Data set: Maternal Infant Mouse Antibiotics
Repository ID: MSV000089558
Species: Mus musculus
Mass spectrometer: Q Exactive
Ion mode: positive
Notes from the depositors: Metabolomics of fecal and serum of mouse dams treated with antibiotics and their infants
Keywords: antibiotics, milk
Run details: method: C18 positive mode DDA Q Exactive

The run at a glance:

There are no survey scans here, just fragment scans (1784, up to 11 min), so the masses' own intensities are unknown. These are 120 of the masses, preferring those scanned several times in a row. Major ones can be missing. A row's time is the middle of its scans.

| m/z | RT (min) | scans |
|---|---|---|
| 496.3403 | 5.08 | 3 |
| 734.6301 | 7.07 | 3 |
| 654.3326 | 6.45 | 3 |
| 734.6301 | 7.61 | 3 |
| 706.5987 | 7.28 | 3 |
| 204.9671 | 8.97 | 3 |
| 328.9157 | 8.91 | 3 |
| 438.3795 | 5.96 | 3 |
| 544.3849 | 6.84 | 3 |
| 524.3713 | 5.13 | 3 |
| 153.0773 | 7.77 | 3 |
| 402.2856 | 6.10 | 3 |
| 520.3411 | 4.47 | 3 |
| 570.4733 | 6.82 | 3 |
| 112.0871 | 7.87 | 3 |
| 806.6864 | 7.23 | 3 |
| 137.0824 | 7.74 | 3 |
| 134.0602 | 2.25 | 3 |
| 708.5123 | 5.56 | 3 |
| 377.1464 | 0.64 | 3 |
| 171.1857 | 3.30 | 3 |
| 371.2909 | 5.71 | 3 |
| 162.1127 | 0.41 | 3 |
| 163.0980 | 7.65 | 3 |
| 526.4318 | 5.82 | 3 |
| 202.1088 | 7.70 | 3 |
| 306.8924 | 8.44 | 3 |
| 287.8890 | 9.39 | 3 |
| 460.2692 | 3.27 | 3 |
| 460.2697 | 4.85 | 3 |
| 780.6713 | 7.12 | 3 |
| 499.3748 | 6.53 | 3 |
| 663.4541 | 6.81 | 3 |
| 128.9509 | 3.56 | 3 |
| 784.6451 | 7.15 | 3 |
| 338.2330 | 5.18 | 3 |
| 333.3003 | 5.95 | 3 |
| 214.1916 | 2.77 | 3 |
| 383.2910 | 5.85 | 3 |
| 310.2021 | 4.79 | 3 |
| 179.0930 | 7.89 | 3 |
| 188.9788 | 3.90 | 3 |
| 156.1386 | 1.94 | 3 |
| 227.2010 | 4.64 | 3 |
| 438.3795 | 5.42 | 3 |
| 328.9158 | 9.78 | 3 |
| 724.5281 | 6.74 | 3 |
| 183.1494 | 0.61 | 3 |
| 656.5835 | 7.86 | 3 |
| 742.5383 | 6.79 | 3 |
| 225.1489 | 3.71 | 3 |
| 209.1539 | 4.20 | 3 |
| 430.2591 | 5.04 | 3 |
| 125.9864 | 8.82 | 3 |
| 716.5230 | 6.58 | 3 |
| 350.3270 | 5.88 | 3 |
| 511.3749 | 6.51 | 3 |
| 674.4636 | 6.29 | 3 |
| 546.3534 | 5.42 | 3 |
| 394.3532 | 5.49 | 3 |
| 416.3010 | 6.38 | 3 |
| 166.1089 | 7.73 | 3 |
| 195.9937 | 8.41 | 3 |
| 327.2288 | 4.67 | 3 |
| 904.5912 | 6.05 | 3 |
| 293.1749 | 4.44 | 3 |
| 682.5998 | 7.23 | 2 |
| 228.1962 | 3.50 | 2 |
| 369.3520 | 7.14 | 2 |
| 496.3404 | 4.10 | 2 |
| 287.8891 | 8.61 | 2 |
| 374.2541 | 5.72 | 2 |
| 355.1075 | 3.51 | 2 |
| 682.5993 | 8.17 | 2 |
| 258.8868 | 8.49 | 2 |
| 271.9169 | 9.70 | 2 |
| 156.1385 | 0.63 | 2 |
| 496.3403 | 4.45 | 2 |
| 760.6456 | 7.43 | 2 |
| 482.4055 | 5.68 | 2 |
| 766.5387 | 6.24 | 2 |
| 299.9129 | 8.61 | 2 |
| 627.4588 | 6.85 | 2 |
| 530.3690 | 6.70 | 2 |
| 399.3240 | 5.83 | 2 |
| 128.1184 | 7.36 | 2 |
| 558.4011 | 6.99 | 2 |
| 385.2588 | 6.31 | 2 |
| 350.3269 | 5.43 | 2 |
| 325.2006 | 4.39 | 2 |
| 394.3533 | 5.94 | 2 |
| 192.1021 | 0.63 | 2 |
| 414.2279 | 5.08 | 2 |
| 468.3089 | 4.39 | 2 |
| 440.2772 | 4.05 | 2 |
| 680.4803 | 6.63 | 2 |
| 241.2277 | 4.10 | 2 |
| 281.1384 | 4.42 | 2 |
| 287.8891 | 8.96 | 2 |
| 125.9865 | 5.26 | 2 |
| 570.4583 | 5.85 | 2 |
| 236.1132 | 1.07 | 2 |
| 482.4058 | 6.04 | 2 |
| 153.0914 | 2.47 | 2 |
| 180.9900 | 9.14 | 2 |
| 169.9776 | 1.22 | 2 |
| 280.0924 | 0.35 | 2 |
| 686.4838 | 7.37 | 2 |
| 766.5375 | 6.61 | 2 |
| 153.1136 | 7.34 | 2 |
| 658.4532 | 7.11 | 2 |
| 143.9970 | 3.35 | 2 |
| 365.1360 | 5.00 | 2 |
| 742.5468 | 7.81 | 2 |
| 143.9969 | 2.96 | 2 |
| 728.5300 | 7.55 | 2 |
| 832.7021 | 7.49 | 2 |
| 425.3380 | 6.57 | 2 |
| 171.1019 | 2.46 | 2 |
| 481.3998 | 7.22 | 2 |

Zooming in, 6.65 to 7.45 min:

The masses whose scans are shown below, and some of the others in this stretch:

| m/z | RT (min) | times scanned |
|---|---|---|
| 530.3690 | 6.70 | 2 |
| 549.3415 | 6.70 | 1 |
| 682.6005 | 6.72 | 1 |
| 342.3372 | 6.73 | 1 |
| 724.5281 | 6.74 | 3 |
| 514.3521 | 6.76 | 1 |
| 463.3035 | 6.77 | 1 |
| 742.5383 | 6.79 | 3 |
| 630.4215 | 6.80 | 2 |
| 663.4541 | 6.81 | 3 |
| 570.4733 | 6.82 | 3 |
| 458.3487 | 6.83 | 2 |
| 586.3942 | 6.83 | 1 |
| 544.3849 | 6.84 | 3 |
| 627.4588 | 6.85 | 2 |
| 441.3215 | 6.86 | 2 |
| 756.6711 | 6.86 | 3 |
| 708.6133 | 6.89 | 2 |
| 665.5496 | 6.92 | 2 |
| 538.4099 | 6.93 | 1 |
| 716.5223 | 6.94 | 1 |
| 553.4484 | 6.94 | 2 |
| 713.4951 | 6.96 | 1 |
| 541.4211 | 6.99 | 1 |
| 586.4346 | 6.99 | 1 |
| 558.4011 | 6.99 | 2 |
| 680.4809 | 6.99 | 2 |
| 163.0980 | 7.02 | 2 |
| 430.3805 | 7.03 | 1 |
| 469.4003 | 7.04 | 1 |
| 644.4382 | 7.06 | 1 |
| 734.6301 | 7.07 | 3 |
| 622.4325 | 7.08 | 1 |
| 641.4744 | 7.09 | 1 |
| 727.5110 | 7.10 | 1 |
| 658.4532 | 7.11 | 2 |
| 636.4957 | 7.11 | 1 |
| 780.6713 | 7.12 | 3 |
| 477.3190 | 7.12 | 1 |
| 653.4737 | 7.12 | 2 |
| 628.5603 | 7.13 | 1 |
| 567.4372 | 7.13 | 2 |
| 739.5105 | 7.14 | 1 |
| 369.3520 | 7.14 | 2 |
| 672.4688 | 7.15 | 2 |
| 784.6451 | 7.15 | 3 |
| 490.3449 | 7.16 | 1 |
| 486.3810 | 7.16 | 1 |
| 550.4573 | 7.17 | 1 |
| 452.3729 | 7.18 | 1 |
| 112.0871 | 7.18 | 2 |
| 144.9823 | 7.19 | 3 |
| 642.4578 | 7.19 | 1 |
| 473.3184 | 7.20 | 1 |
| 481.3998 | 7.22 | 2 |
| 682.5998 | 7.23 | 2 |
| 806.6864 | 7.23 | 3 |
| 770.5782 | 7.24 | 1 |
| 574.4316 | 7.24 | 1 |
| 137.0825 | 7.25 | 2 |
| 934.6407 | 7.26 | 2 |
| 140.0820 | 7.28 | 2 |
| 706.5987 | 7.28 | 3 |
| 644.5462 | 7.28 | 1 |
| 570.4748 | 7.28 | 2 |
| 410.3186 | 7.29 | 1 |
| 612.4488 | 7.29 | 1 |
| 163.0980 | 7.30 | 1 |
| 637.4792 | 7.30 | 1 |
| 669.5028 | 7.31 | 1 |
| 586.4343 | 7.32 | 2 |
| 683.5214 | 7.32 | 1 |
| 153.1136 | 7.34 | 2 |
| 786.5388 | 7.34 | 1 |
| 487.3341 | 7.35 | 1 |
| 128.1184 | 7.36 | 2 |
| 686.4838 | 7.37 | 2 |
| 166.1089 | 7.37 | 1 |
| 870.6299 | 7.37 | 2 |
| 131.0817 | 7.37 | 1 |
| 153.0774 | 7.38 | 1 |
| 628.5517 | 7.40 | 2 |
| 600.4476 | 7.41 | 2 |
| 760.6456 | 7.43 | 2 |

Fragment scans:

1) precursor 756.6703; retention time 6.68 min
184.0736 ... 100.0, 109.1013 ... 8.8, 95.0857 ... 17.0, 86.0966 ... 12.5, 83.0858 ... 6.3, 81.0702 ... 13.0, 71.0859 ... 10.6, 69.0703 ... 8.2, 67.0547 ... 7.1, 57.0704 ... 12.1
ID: Small ions: 109.1013 C8H13+, 95.0857 C7H11+, 86.0966 C5H12N+, 83.0858 C6H11+, 81.0702 C6H9+, 71.0859 C5H11+, 69.0703 C5H9+, 67.0547 C5H7+, 57.0704 C4H9+. Formula: undetermined. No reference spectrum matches.

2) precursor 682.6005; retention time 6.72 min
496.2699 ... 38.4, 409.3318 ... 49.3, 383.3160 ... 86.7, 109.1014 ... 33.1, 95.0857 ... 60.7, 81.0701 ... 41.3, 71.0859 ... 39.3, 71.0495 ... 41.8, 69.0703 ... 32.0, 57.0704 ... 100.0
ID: Best ion formula, uncertain: C41H80NO6+. This scan alone may not settle the call.
Annotated peaks: 409.3318: C25H45O4+; 383.3160: C23H43O4+; 109.1014: C8H13+; 95.0857: C7H11+; 81.0701: C6H9+; 71.0859: C5H11+; 71.0495: C4H7O+; 69.0703: C5H9+; 57.0704: C4H9+

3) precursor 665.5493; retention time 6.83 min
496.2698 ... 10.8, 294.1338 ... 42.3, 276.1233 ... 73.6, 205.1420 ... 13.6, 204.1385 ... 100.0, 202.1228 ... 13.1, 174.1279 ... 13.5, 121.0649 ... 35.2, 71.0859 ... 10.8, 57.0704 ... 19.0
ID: Small ions: 174.1279 C12H16N+, 121.0649 C8H9O+, 71.0859 C5H11+, 57.0704 C4H9+. Formula: undetermined. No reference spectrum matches.

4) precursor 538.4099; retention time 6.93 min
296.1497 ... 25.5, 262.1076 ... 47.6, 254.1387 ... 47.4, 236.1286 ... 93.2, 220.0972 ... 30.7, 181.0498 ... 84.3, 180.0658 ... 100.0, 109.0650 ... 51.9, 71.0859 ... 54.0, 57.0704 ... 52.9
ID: Best ion formula, uncertain: C31H56NO6+.
Annotated peaks: 296.1497: C15H22NO5+; 262.1076: C14H16NO4+; 254.1387: C13H20NO4+; 236.1286: C13H18NO3+; 220.0972: C12H14NO3+; 181.0498: C9H9O4+; 180.0658: C9H10NO3+; 109.0650: C7H9O+; 71.0859: C5H11+; 57.0704: C4H9+

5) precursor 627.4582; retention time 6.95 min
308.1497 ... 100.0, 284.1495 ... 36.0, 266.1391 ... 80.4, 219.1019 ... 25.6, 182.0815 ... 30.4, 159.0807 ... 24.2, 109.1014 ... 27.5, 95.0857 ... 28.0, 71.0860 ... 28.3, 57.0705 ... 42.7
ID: C34H63N2O8+; most likely C34H59NO8 as [M+NH4]+. No structure assigned.
Annotated peaks: 308.1497: C16H22NO5+; 284.1495: C14H22NO5+; 266.1391: C14H20NO4+; 219.1019: C13H15O3+; 182.0815: C9H12NO3+; 159.0807: C11H11O+; 109.1014: C8H13+; 95.0857: C7H11+; 71.0860: C5H11+; 57.0705: C4H9+

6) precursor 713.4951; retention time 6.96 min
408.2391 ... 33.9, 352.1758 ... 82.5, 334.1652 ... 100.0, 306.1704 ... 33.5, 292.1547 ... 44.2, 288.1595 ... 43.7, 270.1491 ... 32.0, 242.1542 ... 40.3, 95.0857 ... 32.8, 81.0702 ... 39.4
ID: Small ions: 95.0857 C7H11+, 81.0702 C6H9+. Ranked ion formulas (unconfirmed): C38H69N2O10+ 0.28. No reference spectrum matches.

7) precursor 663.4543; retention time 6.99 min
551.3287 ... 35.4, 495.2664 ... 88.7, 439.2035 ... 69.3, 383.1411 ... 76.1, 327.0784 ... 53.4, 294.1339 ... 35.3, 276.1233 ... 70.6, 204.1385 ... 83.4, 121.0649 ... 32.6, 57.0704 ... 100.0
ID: C42H64O4P+; most likely C42H63O4P as [M+H]+. No structure assigned.
Annotated peaks: 551.3287: C34H48O4P+; 495.2664: C30H40O4P+; 439.2035: C26H32O4P+; 383.1411: C22H24O4P+; 327.0784: C18H16O4P+; 121.0649: C8H9O+; 57.0704: C4H9+
Structure candidates for C42H63O4P [M+H]+, most likely first: Tris(2,4-di-tert-butylphenyl)phosphate, CC(C)(C)c1ccc(OP(=O)(Oc2ccc(C(C)(C)C)cc2C(C)(C)C)Oc2ccc(C(C)(C)C)cc2C(C)(C)C)c(C(C)(C)C)c1, p=0.12; something else, p=0.88

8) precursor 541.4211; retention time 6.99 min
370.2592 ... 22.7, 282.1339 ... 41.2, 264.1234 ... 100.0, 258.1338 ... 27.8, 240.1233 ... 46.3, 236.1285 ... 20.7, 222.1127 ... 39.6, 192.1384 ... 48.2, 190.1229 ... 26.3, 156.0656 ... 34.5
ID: Ranked ion formulas (unconfirmed): C30H57N2O6+ 0.69. If C30H57N2O6+: assigned ions: 370.2592 C20H36NO5+, 282.1339 C14H20NO5+, 264.1234 C14H18NO4+, 258.1338 C12H20NO5+, 240.1233 C12H18NO4+, 236.1285 C13H18NO3+, 222.1127 C12H16NO3+, 192.1384 C12H18NO+, 190.1229 C12H16NO+, 156.0656 C7H10NO3+. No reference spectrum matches.

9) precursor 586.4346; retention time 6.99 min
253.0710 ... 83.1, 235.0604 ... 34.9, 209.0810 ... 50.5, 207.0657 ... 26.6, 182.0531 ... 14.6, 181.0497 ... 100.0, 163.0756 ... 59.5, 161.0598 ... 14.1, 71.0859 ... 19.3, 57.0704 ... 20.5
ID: C32H60NO8+; most likely C32H56O8 as [M+NH4]+. No structure assigned.
Annotated peaks: 253.0710: C12H13O6+; 235.0604: C12H11O5+; 209.0810: C11H13O4+; 207.0657: C11H11O4+; 181.0497: C9H9O4+; 163.0756: C10H11O2+; 161.0598: C10H9O2+; 71.0859: C5H11+; 57.0704: C4H9+

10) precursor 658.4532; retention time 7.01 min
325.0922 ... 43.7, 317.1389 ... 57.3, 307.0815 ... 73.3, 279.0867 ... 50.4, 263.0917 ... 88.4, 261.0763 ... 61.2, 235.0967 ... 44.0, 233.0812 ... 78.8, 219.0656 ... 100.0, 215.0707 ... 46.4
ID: Formula: undetermined. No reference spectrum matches.

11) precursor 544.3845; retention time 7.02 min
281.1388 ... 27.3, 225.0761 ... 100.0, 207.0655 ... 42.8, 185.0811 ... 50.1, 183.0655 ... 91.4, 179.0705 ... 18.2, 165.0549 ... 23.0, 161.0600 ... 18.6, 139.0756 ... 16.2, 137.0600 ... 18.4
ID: Small ions: 139.0756 C8H11O2+, 137.0600 C8H9O2+. Formula: undetermined. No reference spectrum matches.

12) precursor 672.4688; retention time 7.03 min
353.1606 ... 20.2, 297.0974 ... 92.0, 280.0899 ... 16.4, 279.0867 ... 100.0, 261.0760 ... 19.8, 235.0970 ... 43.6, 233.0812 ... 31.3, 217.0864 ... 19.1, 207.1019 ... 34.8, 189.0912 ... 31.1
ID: Formula: undetermined. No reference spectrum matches.

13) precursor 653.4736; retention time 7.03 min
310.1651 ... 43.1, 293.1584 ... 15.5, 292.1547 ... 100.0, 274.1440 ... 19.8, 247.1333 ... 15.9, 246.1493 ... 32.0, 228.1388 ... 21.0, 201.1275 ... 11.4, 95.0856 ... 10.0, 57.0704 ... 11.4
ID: Best ion formula, uncertain: C36H65N2O8+.
Annotated peaks: 310.1651: C16H24NO5+; 292.1547: C16H22NO4+; 274.1440: C16H20NO3+; 247.1333: C15H19O3+; 246.1493: C15H20NO2+; 228.1388: C15H18NO+; 201.1275: C14H17O+; 95.0856: C7H11+; 57.0704: C4H9+

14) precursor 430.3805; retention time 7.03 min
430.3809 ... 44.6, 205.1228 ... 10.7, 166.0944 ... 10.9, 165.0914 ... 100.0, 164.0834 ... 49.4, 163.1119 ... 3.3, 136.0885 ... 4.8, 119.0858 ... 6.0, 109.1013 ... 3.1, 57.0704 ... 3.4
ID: Small ions: 165.0914 C10H13O2+, 119.0858 C9H11+. Formula: undetermined. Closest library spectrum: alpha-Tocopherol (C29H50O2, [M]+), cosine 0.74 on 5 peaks; too weak to name it.

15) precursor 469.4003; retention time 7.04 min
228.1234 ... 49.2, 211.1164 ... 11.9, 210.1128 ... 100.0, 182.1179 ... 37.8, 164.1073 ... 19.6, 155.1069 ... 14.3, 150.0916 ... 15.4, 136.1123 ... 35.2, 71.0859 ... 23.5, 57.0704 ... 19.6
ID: Best ion formula, uncertain: C27H53N2O4+. This ion alone may not settle the call.
Annotated peaks: 228.1234: C11H18NO4+; 210.1128: C11H16NO3+; 182.1179: C10H16NO2+; 164.1073: C10H14NO+; 155.1069: C9H15O2+; 150.0916: C9H12NO+; 136.1123: C9H14N+; 71.0859: C5H11+; 57.0704: C4H9+

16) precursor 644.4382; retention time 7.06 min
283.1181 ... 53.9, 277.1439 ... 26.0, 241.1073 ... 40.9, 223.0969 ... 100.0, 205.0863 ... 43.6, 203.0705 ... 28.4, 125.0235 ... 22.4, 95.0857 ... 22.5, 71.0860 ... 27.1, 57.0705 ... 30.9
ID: Ranked ion formulas (unconfirmed): C34H62NO10+ 0.69. The first would be C34H58O10 as [M+NH4]+. If C34H62NO10+: fragment formulas: 283.1181 C14H19O6+, 277.1439 C16H21O4+, 241.1073 C12H17O5+, 223.0969 C12H15O4+, 205.0863 C12H13O3+, 203.0705 C12H11O3+, 125.0235 C6H5O3+, 95.0857 C7H11+, 71.0860 C5H11+, 57.0705 C4H9+. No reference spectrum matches.

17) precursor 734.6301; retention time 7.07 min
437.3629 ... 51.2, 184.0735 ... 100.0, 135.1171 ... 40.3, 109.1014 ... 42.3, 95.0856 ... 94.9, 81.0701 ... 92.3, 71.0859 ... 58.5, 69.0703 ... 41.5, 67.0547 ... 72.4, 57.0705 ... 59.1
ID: Small ions: 135.1171 C10H15+, 109.1014 C8H13+, 95.0856 C7H11+, 81.0701 C6H9+, 71.0859 C5H11+, 69.0703 C5H9+, 67.0547 C5H7+, 57.0705 C4H9+. Formula: undetermined. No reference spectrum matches.

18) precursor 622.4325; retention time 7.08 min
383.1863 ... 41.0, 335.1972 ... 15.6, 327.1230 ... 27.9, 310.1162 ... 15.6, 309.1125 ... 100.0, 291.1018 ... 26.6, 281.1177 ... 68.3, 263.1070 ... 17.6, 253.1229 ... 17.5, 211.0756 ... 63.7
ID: Formula: undetermined. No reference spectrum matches.

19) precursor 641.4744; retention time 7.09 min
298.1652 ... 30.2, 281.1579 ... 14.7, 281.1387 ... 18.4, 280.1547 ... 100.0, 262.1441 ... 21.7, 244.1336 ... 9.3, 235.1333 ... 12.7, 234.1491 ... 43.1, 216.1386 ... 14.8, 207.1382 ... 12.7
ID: Best ion formula, uncertain: C35H65N2O8+.
Annotated peaks: 298.1652: C15H24NO5+; 281.1387: C15H21O5+; 280.1547: C15H22NO4+; 262.1441: C15H20NO3+; 244.1336: C15H18NO2+; 235.1333: C14H19O3+; 234.1491: C14H20NO2+; 216.1386: C14H18NO+; 207.1382: C13H19O2+

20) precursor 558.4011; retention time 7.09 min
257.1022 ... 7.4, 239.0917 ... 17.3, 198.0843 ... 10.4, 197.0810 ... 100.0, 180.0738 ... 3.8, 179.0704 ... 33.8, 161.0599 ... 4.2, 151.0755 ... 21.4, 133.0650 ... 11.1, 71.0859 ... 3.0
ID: C30H56NO8+; most likely C30H52O8 as [M+NH4]+. No structure assigned.
Annotated peaks: 257.1022: C12H17O6+; 239.0917: C12H15O5+; 197.0810: C10H13O4+; 179.0704: C10H11O3+; 161.0599: C10H9O2+; 151.0755: C9H11O2+; 133.0650: C9H9O+

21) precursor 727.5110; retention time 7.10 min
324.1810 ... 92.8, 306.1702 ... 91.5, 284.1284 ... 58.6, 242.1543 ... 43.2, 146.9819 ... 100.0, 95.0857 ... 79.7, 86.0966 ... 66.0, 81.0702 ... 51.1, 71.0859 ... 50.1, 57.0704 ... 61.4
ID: Best ion formula, uncertain: C39H71N2O10+. This ion alone may not settle the call.
Annotated peaks: 324.1810: C17H26NO5+; 306.1702: C17H24NO4+; 284.1284: C17H18NO3+; 242.1543: C16H20NO+; 95.0857: C7H11+; 86.0966: C5H12N+; 81.0702: C6H9+; 71.0859: C5H11+; 57.0704: C4H9+

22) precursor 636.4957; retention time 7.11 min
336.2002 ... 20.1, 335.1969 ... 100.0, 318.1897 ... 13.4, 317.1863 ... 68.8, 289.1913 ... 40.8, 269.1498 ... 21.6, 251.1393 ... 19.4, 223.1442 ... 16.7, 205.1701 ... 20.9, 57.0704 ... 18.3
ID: Small ions: 57.0704 C4H9+. Ranked ion formulas (unconfirmed): C36H66N3O6+ 0.34. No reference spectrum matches.

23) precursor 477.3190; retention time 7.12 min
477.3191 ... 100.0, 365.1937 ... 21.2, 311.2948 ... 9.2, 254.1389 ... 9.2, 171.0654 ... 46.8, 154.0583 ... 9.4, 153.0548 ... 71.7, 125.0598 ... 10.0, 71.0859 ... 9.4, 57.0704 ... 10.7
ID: Best ion formula, uncertain: C26H46NaO6+.
Annotated peaks: 477.3191: C26H46NaO6+ precursor; 365.1937: C18H30NaO6+; 311.2948: C20H39O2+; 171.0654: C8H11O4+; 153.0548: C8H9O3+; 125.0598: C7H9O2+; 71.0859: C5H11+; 57.0704: C4H9+

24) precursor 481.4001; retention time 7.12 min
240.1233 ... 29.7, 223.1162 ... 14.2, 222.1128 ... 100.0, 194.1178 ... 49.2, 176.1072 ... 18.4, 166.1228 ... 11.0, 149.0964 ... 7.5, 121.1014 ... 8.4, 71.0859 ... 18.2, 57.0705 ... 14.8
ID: C28H53N2O4+; most likely C28H49NO4 as [M+NH4]+. No structure assigned.
Annotated peaks: 240.1233: C12H18NO4+; 222.1128: C12H16NO3+; 194.1178: C11H16NO2+; 176.1072: C11H14NO+; 166.1228: C10H16NO+; 149.0964: C10H13O+; 121.1014: C9H13+; 71.0859: C5H11+; 57.0705: C4H9+

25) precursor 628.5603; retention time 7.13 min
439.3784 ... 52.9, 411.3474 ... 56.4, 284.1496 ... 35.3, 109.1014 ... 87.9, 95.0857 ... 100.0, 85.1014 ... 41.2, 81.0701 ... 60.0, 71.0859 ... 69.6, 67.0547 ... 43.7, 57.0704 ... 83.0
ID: Small ions: 109.1014 C8H13+, 95.0857 C7H11+, 85.1014 C6H13+, 81.0701 C6H9+, 71.0859 C5H11+, 67.0547 C5H7+, 57.0704 C4H9+. Formula: undetermined. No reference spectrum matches.

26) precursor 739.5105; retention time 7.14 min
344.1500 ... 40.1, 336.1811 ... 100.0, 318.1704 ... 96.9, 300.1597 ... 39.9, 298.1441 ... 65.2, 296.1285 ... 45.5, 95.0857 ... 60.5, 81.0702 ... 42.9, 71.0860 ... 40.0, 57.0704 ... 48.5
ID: Ranked ion formulas (unconfirmed): C40H71N2O10+ 0.53. If C40H71N2O10+: peaks explained: 344.1500 C19H22NO5+, 336.1811 C18H26NO5+, 318.1704 C18H24NO4+, 300.1597 C18H22NO3+, 298.1441 C18H20NO3+, 296.1285 C18H18NO3+, 95.0857 C7H11+, 81.0702 C6H9+, 71.0860 C5H11+, 57.0704 C4H9+. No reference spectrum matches.

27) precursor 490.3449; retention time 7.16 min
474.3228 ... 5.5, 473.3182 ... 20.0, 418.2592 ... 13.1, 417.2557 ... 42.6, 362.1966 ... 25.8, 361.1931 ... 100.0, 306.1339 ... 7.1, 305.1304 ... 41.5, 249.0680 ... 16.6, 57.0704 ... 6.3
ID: Best ion formula, uncertain: C29H49NO3P+. This scan alone may not settle the call.
Annotated peaks: 473.3182: C29H46O3P+ loss of NH3; 417.2557: C25H38O3P+ loss of C4H11N; 361.1931: C21H30O3P+; 305.1304: C17H22O3P+; 249.0680: C13H14O3P+; 57.0704: C4H9+
Structure candidates for C29H45O3P [M+NH4]+, most likely first: bis(2,4-ditert-butylphenyl) methyl phosphite, COP(Oc1ccc(C(C)(C)C)cc1C(C)(C)C)Oc1ccc(C(C)(C)C)cc1C(C)(C)C, p=0.29; CC(C)(C)c1ccc(OP(C)(=O)Oc2ccc(C(C)(C)C)cc2C(C)(C)C)c(C(C)(C)C)c1, p=0.08; something else, p=0.63

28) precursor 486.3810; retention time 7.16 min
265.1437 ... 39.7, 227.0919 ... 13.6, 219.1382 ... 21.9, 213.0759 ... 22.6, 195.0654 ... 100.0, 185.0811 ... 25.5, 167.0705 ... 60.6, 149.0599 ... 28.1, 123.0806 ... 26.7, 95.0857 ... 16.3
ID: Best ion formula, uncertain: C27H52NO6+. This scan alone may not settle the call.
Annotated peaks: 265.1437: C15H21O4+; 227.0919: C11H15O5+; 219.1382: C14H19O2+; 213.0759: C10H13O5+; 195.0654: C10H11O4+; 185.0811: C9H13O4+; 167.0705: C9H11O3+; 149.0599: C9H9O2+; 123.0806: C8H11O+; 95.0857: C7H11+

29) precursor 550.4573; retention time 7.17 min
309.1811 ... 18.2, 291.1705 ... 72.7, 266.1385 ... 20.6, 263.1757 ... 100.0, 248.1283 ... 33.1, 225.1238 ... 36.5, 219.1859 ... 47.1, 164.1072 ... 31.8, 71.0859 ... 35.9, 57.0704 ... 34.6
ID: Small ions: 164.1072 C10H14NO+, 71.0859 C5H11+, 57.0704 C4H9+. Ranked ion formulas (unconfirmed): C32H60N3O4+ 0.09. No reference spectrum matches.

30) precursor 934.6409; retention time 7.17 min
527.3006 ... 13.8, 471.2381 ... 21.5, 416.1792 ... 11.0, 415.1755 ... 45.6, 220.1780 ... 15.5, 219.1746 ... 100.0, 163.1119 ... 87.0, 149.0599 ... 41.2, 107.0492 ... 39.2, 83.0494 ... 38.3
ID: Tentatively CC(C)(C)c1cc(CCC(=O)OCC(CO)(COC(=O)CCc2cc(C(C)(C)C)c(O)c(C(C)(C)C)c2)COC(=O)CCc2cc(C(C)(C)C)c(O)c(C(C)(C)C)c2)cc(C(C)(C)C)c1O (C56H84O10, [M+NH4]+). Class: Benzene and substituted derivatives.
Annotated peaks: 527.3006: C31H43O7+; 471.2381: C27H35O7+; 415.1755: C23H27O7+; 219.1746: C15H23O+; 163.1119: C11H15O+; 149.0599: C9H9O2+; 107.0492: C7H7O+; 83.0494: C5H7O+
Structure candidates for C56H84O10 [M+NH4]+, most likely first: CC(C)(C)c1cc(CCC(=O)OCC(CO)(COC(=O)CCc2cc(C(C)(C)C)c(O)c(C(C)(C)C)c2)COC(=O)CCc2cc(C(C)(C)C)c(O)c(C(C)(C)C)c2)cc(C(C)(C)C)c1O, p=0.68; something else, p=0.32

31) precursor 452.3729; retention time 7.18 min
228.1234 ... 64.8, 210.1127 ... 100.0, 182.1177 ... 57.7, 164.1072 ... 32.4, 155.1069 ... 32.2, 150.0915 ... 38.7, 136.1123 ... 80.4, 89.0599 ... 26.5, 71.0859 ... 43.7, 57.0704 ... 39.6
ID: Best ion formula, uncertain: C27H50NO4+. Class: Fatty Acyls.
Annotated peaks: 228.1234: C11H18NO4+; 210.1127: C11H16NO3+; 182.1177: C10H16NO2+; 164.1072: C10H14NO+; 155.1069: C9H15O2+; 150.0915: C9H12NO+; 136.1123: C9H14N+; 71.0859: C5H11+; 57.0704: C4H9+

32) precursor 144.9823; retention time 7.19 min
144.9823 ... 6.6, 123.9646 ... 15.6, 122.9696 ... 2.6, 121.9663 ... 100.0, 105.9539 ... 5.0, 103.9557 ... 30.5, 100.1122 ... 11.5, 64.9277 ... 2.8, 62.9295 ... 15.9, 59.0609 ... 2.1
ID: Likely inorganic or metal-containing ion.

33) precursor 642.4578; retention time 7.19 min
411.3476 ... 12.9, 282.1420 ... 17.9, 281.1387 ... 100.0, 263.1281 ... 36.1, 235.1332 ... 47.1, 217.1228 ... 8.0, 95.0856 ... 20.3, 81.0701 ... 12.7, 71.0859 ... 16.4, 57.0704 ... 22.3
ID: Small ions: 95.0856 C7H11+, 81.0701 C6H9+, 71.0859 C5H11+, 57.0704 C4H9+. Formula: undetermined. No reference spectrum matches.

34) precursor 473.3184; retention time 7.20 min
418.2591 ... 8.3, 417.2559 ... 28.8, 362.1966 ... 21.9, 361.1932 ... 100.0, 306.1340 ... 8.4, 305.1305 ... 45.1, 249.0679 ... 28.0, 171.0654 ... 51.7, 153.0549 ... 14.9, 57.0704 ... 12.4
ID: Best ion formula, uncertain: C29H46O3P+.
Annotated peaks: 417.2559: C25H38O3P+ loss of C4H8; 361.1932: C21H30O3P+; 305.1305: C17H22O3P+; 249.0679: C13H14O3P+; 57.0704: C4H9+
Structure candidates for C29H45O3P [M+H]+, most likely first: CC(C)(C)c1ccc(OP(C)(=O)Oc2ccc(C(C)(C)C)cc2C(C)(C)C)c(C(C)(C)C)c1, p=0.15; bis(2,4-ditert-butylphenyl) methyl phosphite, COP(Oc1ccc(C(C)(C)C)cc1C(C)(C)C)Oc1ccc(C(C)(C)C)cc1C(C)(C)C, p=0.14; Cc1cc(C(C)(C)C)c(OP(O)Oc2ccc(C(C)(C)C)cc2C(C)(C)C)c(C(C)(C)C)c1, p=0.05; something else, p=0.66

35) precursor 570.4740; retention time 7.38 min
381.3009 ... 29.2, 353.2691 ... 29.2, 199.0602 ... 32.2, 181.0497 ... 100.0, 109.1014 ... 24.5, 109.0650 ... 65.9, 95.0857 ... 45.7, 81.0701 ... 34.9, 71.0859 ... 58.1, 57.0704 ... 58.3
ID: triacylglycerol; TG 30:1; C33H60O6; [M+NH4]+. Only the total of carbons and double bonds is known.
Annotated peaks: 381.3009: C23H41O4+; 353.2691: C21H37O4+; 199.0602: C9H11O5+; 181.0497: C9H9O4+; 109.1014: C8H13+; 109.0650: C7H9O+; 95.0857: C7H11+; 81.0701: C6H9+; 71.0859: C5H11+; 57.0704: C4H9+

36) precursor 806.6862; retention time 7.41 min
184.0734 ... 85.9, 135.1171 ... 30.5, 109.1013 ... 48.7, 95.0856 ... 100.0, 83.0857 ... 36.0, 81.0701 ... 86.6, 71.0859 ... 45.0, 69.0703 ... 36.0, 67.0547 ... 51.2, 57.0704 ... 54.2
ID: Small ions: 135.1171 C10H15+, 109.1013 C8H13+, 95.0856 C7H11+, 83.0857 C6H11+, 81.0701 C6H9+, 71.0859 C5H11+, 69.0703 C5H9+, 67.0547 C5H7+, 57.0704 C4H9+. Formula: undetermined. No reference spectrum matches.

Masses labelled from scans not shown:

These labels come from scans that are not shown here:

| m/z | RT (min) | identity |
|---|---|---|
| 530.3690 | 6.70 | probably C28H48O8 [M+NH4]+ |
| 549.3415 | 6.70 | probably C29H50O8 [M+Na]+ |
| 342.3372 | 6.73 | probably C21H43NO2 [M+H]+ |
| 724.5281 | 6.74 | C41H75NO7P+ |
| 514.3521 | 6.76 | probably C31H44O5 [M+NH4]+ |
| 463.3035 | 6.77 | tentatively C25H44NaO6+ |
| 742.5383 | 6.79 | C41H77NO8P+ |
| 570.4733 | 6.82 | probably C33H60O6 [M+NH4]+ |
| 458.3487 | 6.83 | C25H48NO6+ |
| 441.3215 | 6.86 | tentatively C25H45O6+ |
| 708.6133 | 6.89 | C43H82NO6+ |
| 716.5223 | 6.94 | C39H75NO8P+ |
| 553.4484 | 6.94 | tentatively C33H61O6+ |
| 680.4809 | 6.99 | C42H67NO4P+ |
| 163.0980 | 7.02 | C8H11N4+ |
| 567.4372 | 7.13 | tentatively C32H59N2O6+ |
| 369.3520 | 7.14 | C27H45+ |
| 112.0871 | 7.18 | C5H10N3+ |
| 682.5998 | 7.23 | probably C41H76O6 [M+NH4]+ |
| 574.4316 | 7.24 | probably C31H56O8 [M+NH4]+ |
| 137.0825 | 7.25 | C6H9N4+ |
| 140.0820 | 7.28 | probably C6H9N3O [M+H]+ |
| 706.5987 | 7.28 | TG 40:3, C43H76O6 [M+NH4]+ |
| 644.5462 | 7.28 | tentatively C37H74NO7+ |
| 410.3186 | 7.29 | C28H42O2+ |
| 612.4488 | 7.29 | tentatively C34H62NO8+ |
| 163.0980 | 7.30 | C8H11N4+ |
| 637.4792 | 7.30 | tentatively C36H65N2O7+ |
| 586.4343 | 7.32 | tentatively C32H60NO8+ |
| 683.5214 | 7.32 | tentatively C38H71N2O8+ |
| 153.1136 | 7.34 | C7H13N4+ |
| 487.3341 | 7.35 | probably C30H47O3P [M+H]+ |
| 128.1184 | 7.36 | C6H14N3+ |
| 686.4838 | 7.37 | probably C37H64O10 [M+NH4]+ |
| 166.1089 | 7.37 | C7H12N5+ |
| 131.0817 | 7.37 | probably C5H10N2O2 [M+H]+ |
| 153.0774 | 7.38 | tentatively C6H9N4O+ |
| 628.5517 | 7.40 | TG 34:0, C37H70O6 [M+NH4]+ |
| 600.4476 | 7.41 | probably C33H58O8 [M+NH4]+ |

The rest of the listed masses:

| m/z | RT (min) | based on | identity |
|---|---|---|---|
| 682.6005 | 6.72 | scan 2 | tentatively C41H80NO6+ |
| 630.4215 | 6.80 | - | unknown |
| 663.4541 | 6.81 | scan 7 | probably C42H63O4P [M+H]+ |
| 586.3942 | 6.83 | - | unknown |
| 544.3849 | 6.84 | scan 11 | unknown |
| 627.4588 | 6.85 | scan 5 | probably C34H59NO8 [M+NH4]+ |
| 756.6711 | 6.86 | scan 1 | unknown |
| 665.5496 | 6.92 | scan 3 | unknown |
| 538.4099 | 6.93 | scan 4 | tentatively C31H56NO6+ |
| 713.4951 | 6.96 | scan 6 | unknown |
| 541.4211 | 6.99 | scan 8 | unknown |
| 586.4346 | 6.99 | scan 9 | probably C32H56O8 [M+NH4]+ |
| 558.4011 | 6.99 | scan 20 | probably C30H52O8 [M+NH4]+ |
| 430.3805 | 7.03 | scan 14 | unknown |
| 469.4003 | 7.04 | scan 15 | tentatively C27H53N2O4+ |
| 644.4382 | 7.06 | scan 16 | unknown |
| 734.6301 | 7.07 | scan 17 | unknown |
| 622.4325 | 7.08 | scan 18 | unknown |
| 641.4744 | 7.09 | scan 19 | tentatively C35H65N2O8+ |
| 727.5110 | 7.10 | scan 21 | tentatively C39H71N2O10+ |
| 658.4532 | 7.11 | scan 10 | unknown |
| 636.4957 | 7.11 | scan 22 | unknown |
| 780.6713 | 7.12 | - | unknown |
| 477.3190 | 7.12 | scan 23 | tentatively C26H46NaO6+ |
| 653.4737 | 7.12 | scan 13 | tentatively C36H65N2O8+ |
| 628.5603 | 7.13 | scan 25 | unknown |
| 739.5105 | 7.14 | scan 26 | unknown |
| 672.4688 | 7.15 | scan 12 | unknown |
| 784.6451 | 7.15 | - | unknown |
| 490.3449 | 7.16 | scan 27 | tentatively C29H49NO3P+ |
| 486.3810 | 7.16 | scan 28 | tentatively C27H52NO6+ |
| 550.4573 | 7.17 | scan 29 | unknown |
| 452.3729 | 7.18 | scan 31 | tentatively C27H50NO4+ |
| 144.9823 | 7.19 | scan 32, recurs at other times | probably an inorganic or metal-containing ion (perhaps background, or a peak's tail) |
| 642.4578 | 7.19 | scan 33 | unknown |
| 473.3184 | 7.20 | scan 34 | tentatively C29H46O3P+ |
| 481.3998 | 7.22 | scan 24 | probably C28H49NO4 [M+NH4]+ |
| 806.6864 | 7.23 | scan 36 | unknown |
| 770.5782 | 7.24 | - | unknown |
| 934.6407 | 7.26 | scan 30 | tentatively CC(C)(C)c1cc(CCC(=O)OCC(CO)(COC(=O)CCc2cc(C(C)(C)C)c(O)c(C(C)(C)C)c2)COC(=O)CCc2cc(C(C)(C)C)c(O)c(C(C)(C)C)c2)cc(C(C)(C)C)c1O, C56H84O10 [M+NH4]+, usually a lab contaminant |
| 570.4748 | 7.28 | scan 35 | TG 30:1, C33H60O6 [M+NH4]+ |
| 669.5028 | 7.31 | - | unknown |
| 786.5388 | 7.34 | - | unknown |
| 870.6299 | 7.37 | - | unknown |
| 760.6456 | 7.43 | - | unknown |